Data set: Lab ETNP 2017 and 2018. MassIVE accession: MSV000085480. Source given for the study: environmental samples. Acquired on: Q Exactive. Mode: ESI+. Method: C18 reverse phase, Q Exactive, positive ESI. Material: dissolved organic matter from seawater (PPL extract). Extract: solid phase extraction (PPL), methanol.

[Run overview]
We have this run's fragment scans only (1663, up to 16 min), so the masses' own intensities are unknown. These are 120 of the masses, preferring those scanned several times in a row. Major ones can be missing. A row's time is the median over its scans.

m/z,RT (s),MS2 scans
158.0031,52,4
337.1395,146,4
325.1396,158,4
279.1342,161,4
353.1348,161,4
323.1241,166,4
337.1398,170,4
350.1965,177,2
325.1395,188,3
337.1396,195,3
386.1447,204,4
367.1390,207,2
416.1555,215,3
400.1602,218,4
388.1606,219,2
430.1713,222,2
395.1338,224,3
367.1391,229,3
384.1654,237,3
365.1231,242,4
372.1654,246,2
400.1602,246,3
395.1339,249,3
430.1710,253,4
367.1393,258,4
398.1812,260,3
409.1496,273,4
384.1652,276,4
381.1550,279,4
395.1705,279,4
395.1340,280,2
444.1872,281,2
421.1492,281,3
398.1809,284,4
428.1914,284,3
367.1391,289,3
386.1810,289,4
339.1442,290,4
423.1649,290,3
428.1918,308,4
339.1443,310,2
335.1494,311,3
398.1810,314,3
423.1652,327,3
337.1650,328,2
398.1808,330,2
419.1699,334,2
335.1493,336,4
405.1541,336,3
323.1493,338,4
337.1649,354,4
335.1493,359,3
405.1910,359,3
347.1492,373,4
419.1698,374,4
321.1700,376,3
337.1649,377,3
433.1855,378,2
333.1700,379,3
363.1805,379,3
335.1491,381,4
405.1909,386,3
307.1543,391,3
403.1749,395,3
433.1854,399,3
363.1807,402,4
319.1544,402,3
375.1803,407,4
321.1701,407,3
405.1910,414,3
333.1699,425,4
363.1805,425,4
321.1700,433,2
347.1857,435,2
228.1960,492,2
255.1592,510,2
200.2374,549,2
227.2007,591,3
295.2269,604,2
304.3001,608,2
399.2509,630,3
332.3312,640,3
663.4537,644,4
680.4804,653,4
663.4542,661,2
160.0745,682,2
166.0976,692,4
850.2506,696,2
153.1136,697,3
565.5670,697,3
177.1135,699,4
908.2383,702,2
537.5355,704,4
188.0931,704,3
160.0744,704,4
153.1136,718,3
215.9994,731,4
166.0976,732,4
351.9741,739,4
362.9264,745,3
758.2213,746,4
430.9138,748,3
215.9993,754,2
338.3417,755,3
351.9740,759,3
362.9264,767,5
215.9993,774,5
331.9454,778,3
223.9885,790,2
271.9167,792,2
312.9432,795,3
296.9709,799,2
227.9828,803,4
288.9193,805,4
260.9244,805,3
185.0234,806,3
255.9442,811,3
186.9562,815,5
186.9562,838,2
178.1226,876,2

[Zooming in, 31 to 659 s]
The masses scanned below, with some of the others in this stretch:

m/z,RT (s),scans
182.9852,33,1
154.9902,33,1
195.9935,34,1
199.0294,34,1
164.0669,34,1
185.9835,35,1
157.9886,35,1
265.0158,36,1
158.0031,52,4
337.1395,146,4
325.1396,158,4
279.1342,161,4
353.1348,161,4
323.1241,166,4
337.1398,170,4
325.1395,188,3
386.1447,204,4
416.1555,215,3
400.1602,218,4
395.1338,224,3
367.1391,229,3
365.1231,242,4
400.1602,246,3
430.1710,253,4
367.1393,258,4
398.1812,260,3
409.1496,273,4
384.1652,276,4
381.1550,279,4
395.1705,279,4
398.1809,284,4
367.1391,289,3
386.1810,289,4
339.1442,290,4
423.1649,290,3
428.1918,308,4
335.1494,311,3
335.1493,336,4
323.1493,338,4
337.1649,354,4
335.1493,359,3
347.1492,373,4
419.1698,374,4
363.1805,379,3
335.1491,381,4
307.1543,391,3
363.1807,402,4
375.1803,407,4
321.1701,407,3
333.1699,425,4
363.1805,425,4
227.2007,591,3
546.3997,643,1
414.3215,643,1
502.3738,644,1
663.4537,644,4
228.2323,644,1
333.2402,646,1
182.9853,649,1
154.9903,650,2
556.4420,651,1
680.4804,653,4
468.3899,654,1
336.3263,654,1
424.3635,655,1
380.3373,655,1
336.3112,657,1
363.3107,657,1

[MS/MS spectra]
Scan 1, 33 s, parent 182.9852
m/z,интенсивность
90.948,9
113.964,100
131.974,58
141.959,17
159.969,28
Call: Likely inorganic or metal-containing ion. (p = 0.80)

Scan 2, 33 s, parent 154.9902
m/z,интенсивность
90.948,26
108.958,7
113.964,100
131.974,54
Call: Likely inorganic or metal-containing ion. (p = 0.80)

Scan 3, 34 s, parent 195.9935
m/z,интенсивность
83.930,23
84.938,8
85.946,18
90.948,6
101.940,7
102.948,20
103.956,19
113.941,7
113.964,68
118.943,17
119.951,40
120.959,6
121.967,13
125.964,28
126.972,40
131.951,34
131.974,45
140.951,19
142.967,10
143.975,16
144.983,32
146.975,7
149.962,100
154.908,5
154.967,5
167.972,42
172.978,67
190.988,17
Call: Likely inorganic or metal-containing ion. (p = 0.80)

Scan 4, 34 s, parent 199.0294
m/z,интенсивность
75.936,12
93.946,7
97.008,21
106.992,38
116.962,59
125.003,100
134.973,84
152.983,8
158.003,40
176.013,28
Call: Probably not a sample metabolite as such: calcium adduct ion, CaC8H7N4+. This scan alone may not settle the call. (p = 0.70)

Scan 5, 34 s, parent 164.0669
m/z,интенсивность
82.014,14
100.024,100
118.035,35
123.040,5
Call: Probably not a sample metabolite as such: magnesium adduct ion, MgC6H10N3O+. (p = 0.56)

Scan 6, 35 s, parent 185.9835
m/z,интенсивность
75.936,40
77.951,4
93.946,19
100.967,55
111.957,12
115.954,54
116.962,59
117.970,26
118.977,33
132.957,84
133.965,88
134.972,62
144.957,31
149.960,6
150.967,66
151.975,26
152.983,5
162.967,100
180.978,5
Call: Likely inorganic or metal-containing ion. (p = 0.80)

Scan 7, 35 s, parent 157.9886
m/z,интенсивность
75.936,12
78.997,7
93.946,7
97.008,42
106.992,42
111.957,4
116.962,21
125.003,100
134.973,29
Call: Probably not a sample metabolite as such: calcium adduct ion, CaC5H5NONa+. (p = 0.66)

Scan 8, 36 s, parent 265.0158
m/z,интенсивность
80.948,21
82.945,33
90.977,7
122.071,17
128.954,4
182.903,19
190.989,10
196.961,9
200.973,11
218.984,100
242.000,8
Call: Likely inorganic or metal-containing ion. (p = 0.80)

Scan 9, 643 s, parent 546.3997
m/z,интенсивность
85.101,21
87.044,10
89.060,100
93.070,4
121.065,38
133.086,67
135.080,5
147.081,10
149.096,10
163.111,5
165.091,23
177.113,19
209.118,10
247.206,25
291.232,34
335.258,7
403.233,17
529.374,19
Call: Tentatively CCCCCCCCCc1ccc(OCCOCCOCCOCCOCCOCCOCCO)cc1 or a related isomer (C29H52O8, [M+NH4]+). (p = 0.52).
Ranked candidates for C29H52O8 [M+NH4]+: CCCCCCCCCc1ccc(OCCOCCOCCOCCOCCOCCOCCO)cc1: 22%; CCCCCCC(C)(C)c1ccc(OCCOCCOCCOCCOCCOCCOCCO)cc1: 18%; not listed: 60%
Assigned peaks: 529.374 C29H53O8+ (NH3 lost); 403.233 C20H35O8+; 291.232 C19H31O2+; 247.206 C17H27O+; 209.118 C12H17O3+; 165.091 C10H13O2+; 163.111 C11H15O+; 149.096 C10H13O+; 147.081 C10H11O+; 135.080 C9H11O+; 121.065 C8H9O+; 93.070 C7H9+; 87.044 C4H7O2+; 85.101 C6H13+

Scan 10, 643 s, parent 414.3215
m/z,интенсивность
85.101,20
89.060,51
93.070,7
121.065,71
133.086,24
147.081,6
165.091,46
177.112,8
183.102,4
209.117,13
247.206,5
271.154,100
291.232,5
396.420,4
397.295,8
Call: C23H44NO5+; most likely C23H40O5 as [M+NH4]+. No structure assigned. (p = 1.00).
Assigned peaks: 397.295 C23H41O5+ (NH3 lost); 271.154 C14H23O5+; 209.117 C12H17O3+; 183.102 C10H15O3+; 165.091 C10H13O2+; 147.081 C10H11O+; 121.065 C8H9O+; 93.070 C7H9+; 85.101 C6H13+

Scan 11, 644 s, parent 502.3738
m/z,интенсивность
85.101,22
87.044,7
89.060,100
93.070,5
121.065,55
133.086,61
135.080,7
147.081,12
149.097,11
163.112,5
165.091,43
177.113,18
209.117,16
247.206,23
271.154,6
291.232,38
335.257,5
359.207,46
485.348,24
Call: C27H52NO7+; most likely C27H48O7 as [M+NH4]+. No structure assigned. (p = 1.00). Class: Benzene and substituted derivatives.
Ranked candidates for C27H48O7 [M+NH4]+: CCCCCCC(C)(C)c1ccc(OCCOCCOCCOCCOCCOCCO)cc1: 21%; CCCCCCCCCc1ccc(OCCOCCOCCOCCOCCOCCO)cc1: 14%; not listed: 65%
Assigned peaks: 485.348 C27H49O7+ (NH3 lost); 359.207 C18H31O7+; 271.154 C14H23O5+; 247.206 C17H27O+; 209.117 C12H17O3+; 165.091 C10H13O2+; 163.112 C11H15O+; 149.097 C10H13O+; 147.081 C10H11O+; 135.080 C9H11O+; 121.065 C8H9O+; 93.070 C7H9+; 87.044 C4H7O2+; 85.101 C6H13+

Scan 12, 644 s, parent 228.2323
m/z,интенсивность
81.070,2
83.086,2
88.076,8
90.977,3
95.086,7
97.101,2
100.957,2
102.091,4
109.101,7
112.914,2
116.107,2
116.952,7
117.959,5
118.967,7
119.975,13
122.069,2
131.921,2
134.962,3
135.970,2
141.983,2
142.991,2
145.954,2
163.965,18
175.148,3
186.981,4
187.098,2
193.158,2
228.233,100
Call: Ion formula C14H30NO+; adduct and structure open.

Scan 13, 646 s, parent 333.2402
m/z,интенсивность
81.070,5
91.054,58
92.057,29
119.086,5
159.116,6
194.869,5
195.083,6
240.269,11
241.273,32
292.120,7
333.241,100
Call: A weak lead: FA 19:2;O, C19H34O3, [M+Na]+.

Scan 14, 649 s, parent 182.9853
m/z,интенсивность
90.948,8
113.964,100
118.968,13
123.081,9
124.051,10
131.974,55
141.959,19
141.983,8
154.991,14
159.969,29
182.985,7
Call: Likely inorganic or metal-containing ion. This scan alone may not settle the call. (p = 0.78)

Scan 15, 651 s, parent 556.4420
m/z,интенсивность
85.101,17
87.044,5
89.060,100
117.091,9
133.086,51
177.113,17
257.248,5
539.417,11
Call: Tentatively Octaethylene glycol monododecyl ether, CCCCCCCCCCCCOCCOCCOCCOCCOCCOCCOCCOCCO or a related isomer (C28H58O9, [M+NH4]+). (p = 0.58). Class: Organooxygen compounds.
Assigned peaks: 539.417 C28H59O9+ (NH3 lost); 257.248 C16H33O2+; 177.113 C8H17O4+; 133.086 C6H13O3+; 117.091 C6H13O2+; 89.060 C4H9O2+; 87.044 C4H7O2+; 85.101 C6H13+

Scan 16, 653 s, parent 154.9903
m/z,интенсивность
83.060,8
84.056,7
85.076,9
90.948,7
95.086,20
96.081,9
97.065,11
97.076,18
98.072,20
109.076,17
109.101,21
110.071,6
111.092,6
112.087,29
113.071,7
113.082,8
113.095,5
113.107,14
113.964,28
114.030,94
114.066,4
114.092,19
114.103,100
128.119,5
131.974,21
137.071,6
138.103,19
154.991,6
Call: No formula scored well. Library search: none.

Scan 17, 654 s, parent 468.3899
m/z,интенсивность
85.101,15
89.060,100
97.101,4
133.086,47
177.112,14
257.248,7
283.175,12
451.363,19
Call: C24H54NO7+; most likely C24H50O7 as [M+NH4]+. No structure assigned. (p = 0.82). Class: Organooxygen compounds.
Ranked candidates for C24H50O7 [M+NH4]+: Hexaethylene glycol monododecyl ether, CCCCCCCCCCCCOCCOCCOCCOCCOCCOCCO: 38%; CCCCCCCCCCC(C)OCCOCCOCCOCCOCCOCCO (in silico): 5%; not listed: 57%
Assigned peaks: 451.363 C24H51O7+ (NH3 lost); 283.175 C12H27O7+; 257.248 C16H33O2+; 97.101 C7H13+; 85.101 C6H13+

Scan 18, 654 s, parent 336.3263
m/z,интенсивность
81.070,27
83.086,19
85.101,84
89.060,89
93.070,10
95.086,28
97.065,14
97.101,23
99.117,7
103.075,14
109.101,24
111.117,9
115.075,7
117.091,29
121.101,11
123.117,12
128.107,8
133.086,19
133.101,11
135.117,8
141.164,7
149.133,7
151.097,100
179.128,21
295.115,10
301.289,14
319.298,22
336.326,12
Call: Ion formula probably C22H42NO+. This scan alone may not settle the call.

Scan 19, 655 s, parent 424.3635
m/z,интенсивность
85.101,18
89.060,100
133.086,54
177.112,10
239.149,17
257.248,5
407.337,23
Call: [M+NH4]+ of C22H46O6; probably Laureth-5, CCCCCCCCCCCCOCCOCCOCCOCCOCCO or a near isomer. (p = 0.82). Class: Organooxygen compounds.
Assigned peaks: 407.337 C22H47O6+ (NH3 lost); 239.149 C10H23O6+; 85.101 C6H13+

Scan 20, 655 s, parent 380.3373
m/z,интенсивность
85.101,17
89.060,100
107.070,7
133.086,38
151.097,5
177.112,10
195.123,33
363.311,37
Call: [M+NH4]+ of C20H42O5; probably 3,6,9,12-Tetraoxatetracosan-1-ol, CCCCCCCCCCCCOCCOCCOCCOCCO or a near isomer. (p = 0.83). Class: Organooxygen compounds.
Assigned peaks: 363.311 C20H43O5+ (NH3 lost); 195.123 C8H19O5+; 151.097 C6H15O4+; 107.070 C4H11O3+; 85.101 C6H13+

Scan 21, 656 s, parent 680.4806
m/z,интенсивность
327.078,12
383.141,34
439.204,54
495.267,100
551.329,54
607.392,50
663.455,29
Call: [M+NH4]+ of C42H63O4P, probably Tris(2,4-di-tert-butylphenyl)phosphate, CC(C)(C)c1ccc(OP(=O)(Oc2ccc(C(C)(C)C)cc2C(C)(C)C)Oc2ccc(C(C)(C)C)cc2C(C)(C)C)c(C(C)(C)C)c1. (p = 0.84). Class: Organic phosphoric acids and derivatives.
Ranked candidates for C42H63O4P [M+NH4]+: Tris(2,4-di-tert-butylphenyl)phosphate, CC(C)(C)c1ccc(OP(=O)(Oc2ccc(C(C)(C)C)cc2C(C)(C)C)Oc2ccc(C(C)(C)C)cc2C(C)(C)C)c(C(C)(C)C)c1: 84%; not listed: 16%
Assigned peaks: 663.455 C42H64O4P+ (NH3 lost); 607.392 C38H56O4P+ (C4H11N lost); 551.329 C34H48O4P+; 495.267 C30H40O4P+; 439.204 C26H32O4P+; 383.141 C22H24O4P+; 327.078 C18H16O4P+

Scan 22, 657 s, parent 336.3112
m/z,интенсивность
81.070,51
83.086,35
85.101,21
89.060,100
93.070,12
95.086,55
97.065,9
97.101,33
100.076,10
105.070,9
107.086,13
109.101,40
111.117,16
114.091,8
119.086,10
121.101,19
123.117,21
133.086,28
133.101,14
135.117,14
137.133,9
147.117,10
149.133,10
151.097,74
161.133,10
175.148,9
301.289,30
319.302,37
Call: [M+NH4]+ of C18H38O4; probably Triethylene Glycol Monododecyl Ether, CCCCCCCCCCCCOCCOCCOCCO or a near isomer. (p = 0.77).
Assigned peaks: 175.148 C13H19+; 161.133 C12H17+; 151.097 C6H15O4+; 149.133 C11H17+; 147.117 C11H15+; 137.133 C10H17+; 135.117 C10H15+; 133.101 C10H13+; 123.117 C9H15+; 121.101 C9H13+; 119.086 C9H11+; 111.117 C8H15+; 109.101 C8H13+; 107.086 C8H11+; 105.070 C8H9+; 97.101 C7H13+; 97.065 C6H9O+; 95.086 C7H11+; 93.070 C7H9+; 85.101 C6H13+; 83.086 C6H11+; 81.070 C6H9+

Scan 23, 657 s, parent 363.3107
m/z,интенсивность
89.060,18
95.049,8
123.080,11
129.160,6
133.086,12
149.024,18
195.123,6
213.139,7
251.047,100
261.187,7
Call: Elutes with scan 20, and together they fit one molecule, C20H42O5, as [M+NH4]+ there and [M+H]+ here. The ion is then C20H43O5+.

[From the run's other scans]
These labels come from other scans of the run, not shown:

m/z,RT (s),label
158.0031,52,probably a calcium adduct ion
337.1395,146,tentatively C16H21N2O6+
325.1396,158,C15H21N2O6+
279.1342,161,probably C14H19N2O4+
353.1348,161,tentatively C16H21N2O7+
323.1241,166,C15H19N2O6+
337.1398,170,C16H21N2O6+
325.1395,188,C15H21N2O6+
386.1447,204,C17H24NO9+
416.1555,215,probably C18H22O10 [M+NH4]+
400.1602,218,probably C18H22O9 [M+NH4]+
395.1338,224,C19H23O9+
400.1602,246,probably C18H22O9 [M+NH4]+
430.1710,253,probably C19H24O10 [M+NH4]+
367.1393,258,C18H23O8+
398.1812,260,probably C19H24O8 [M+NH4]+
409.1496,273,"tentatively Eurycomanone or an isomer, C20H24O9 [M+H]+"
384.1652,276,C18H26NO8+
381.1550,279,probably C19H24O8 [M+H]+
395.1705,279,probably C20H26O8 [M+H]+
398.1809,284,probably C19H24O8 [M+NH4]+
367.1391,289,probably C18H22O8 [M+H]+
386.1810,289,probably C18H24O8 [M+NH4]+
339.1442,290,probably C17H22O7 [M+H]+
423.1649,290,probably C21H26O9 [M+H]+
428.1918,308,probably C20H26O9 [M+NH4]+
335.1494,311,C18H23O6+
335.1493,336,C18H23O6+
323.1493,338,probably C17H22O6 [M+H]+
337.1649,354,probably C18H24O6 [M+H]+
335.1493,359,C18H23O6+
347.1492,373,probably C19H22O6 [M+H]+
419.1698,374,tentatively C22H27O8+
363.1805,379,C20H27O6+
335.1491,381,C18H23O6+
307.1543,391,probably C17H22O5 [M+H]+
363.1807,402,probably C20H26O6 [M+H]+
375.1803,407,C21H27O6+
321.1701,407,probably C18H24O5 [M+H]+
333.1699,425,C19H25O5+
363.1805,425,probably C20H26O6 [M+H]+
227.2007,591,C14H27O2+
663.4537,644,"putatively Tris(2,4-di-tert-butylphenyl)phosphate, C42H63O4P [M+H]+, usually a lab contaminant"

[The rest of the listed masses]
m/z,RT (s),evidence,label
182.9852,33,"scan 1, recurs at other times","probably an inorganic or metal-containing ion (perhaps background, or a peak's tail)"
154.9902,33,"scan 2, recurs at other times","probably an inorganic or metal-containing ion (perhaps background, or a peak's tail)"
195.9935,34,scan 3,probably an inorganic or metal-containing ion
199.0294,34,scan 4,probably a calcium adduct ion
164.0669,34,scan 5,probably a magnesium adduct ion
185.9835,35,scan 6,probably an inorganic or metal-containing ion
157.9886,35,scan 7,probably a calcium adduct ion
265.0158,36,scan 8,probably an inorganic or metal-containing ion
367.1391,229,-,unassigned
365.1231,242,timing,probably [M+H-H2O]+ of the molecule that gives 400.1602 (C18H22O9)
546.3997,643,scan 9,"tentatively CCCCCCCCCc1ccc(OCCOCCOCCOCCOCCOCCOCCO)cc1 or an isomer, C29H52O8 [M+NH4]+, usually a lab contaminant"
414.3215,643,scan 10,"probably C23H40O5 [M+NH4]+, in a PEG-type series, so probably a contaminant"
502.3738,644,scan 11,"probably C27H48O7 [M+NH4]+, in a PEG-type series, so probably a contaminant"
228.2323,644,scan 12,probably C14H30NO+
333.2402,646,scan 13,"tentatively FA 19:2;O, C19H34O3 [M+Na]+"
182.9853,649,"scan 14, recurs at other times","probably an inorganic or metal-containing ion (perhaps background, or a peak's tail)"
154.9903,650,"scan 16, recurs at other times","unassigned (perhaps background, or a peak's tail)"
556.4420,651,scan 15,"tentatively Octaethylene glycol monododecyl ether or an isomer, C28H58O9 [M+NH4]+, usually a lab contaminant"
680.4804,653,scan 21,"likely Tris(2,4-di-tert-butylphenyl)phosphate, C42H63O4P [M+NH4]+, usually a lab contaminant"
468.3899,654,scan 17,probably C24H50O7 [M+NH4]+
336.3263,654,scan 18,tentatively C22H42NO+
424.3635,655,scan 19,"likely Laureth-5 or an isomer, C22H46O6 [M+NH4]+, usually a lab contaminant"
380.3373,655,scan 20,"likely 3,6,9,12-Tetraoxatetracosan-1-ol or an isomer, C20H42O5 [M+NH4]+, usually a lab contaminant"
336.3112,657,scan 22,"likely Triethylene Glycol Monododecyl Ether or an isomer, C18H38O4 [M+NH4]+, usually a lab contaminant"
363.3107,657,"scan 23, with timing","probably [M+H]+ of the molecule that gives 380.3373 (likely 3,6,9,12-Tetraoxatetracosan-1-ol or an isomer), usually a lab contaminant"

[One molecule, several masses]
- At 246 s, 2 masses probably come from one molecule, C18H22O9: 400.1602 [M+NH4]+ and 365.1231 [M+H-H2O]+.
- At 655 s, 2 masses probably come from one molecule, likely 3,6,9,12-Tetraoxatetracosan-1-ol or an isomer (C20H42O5), usually a lab contaminant: 380.3373 [M+NH4]+ and 363.3107 [M+H]+.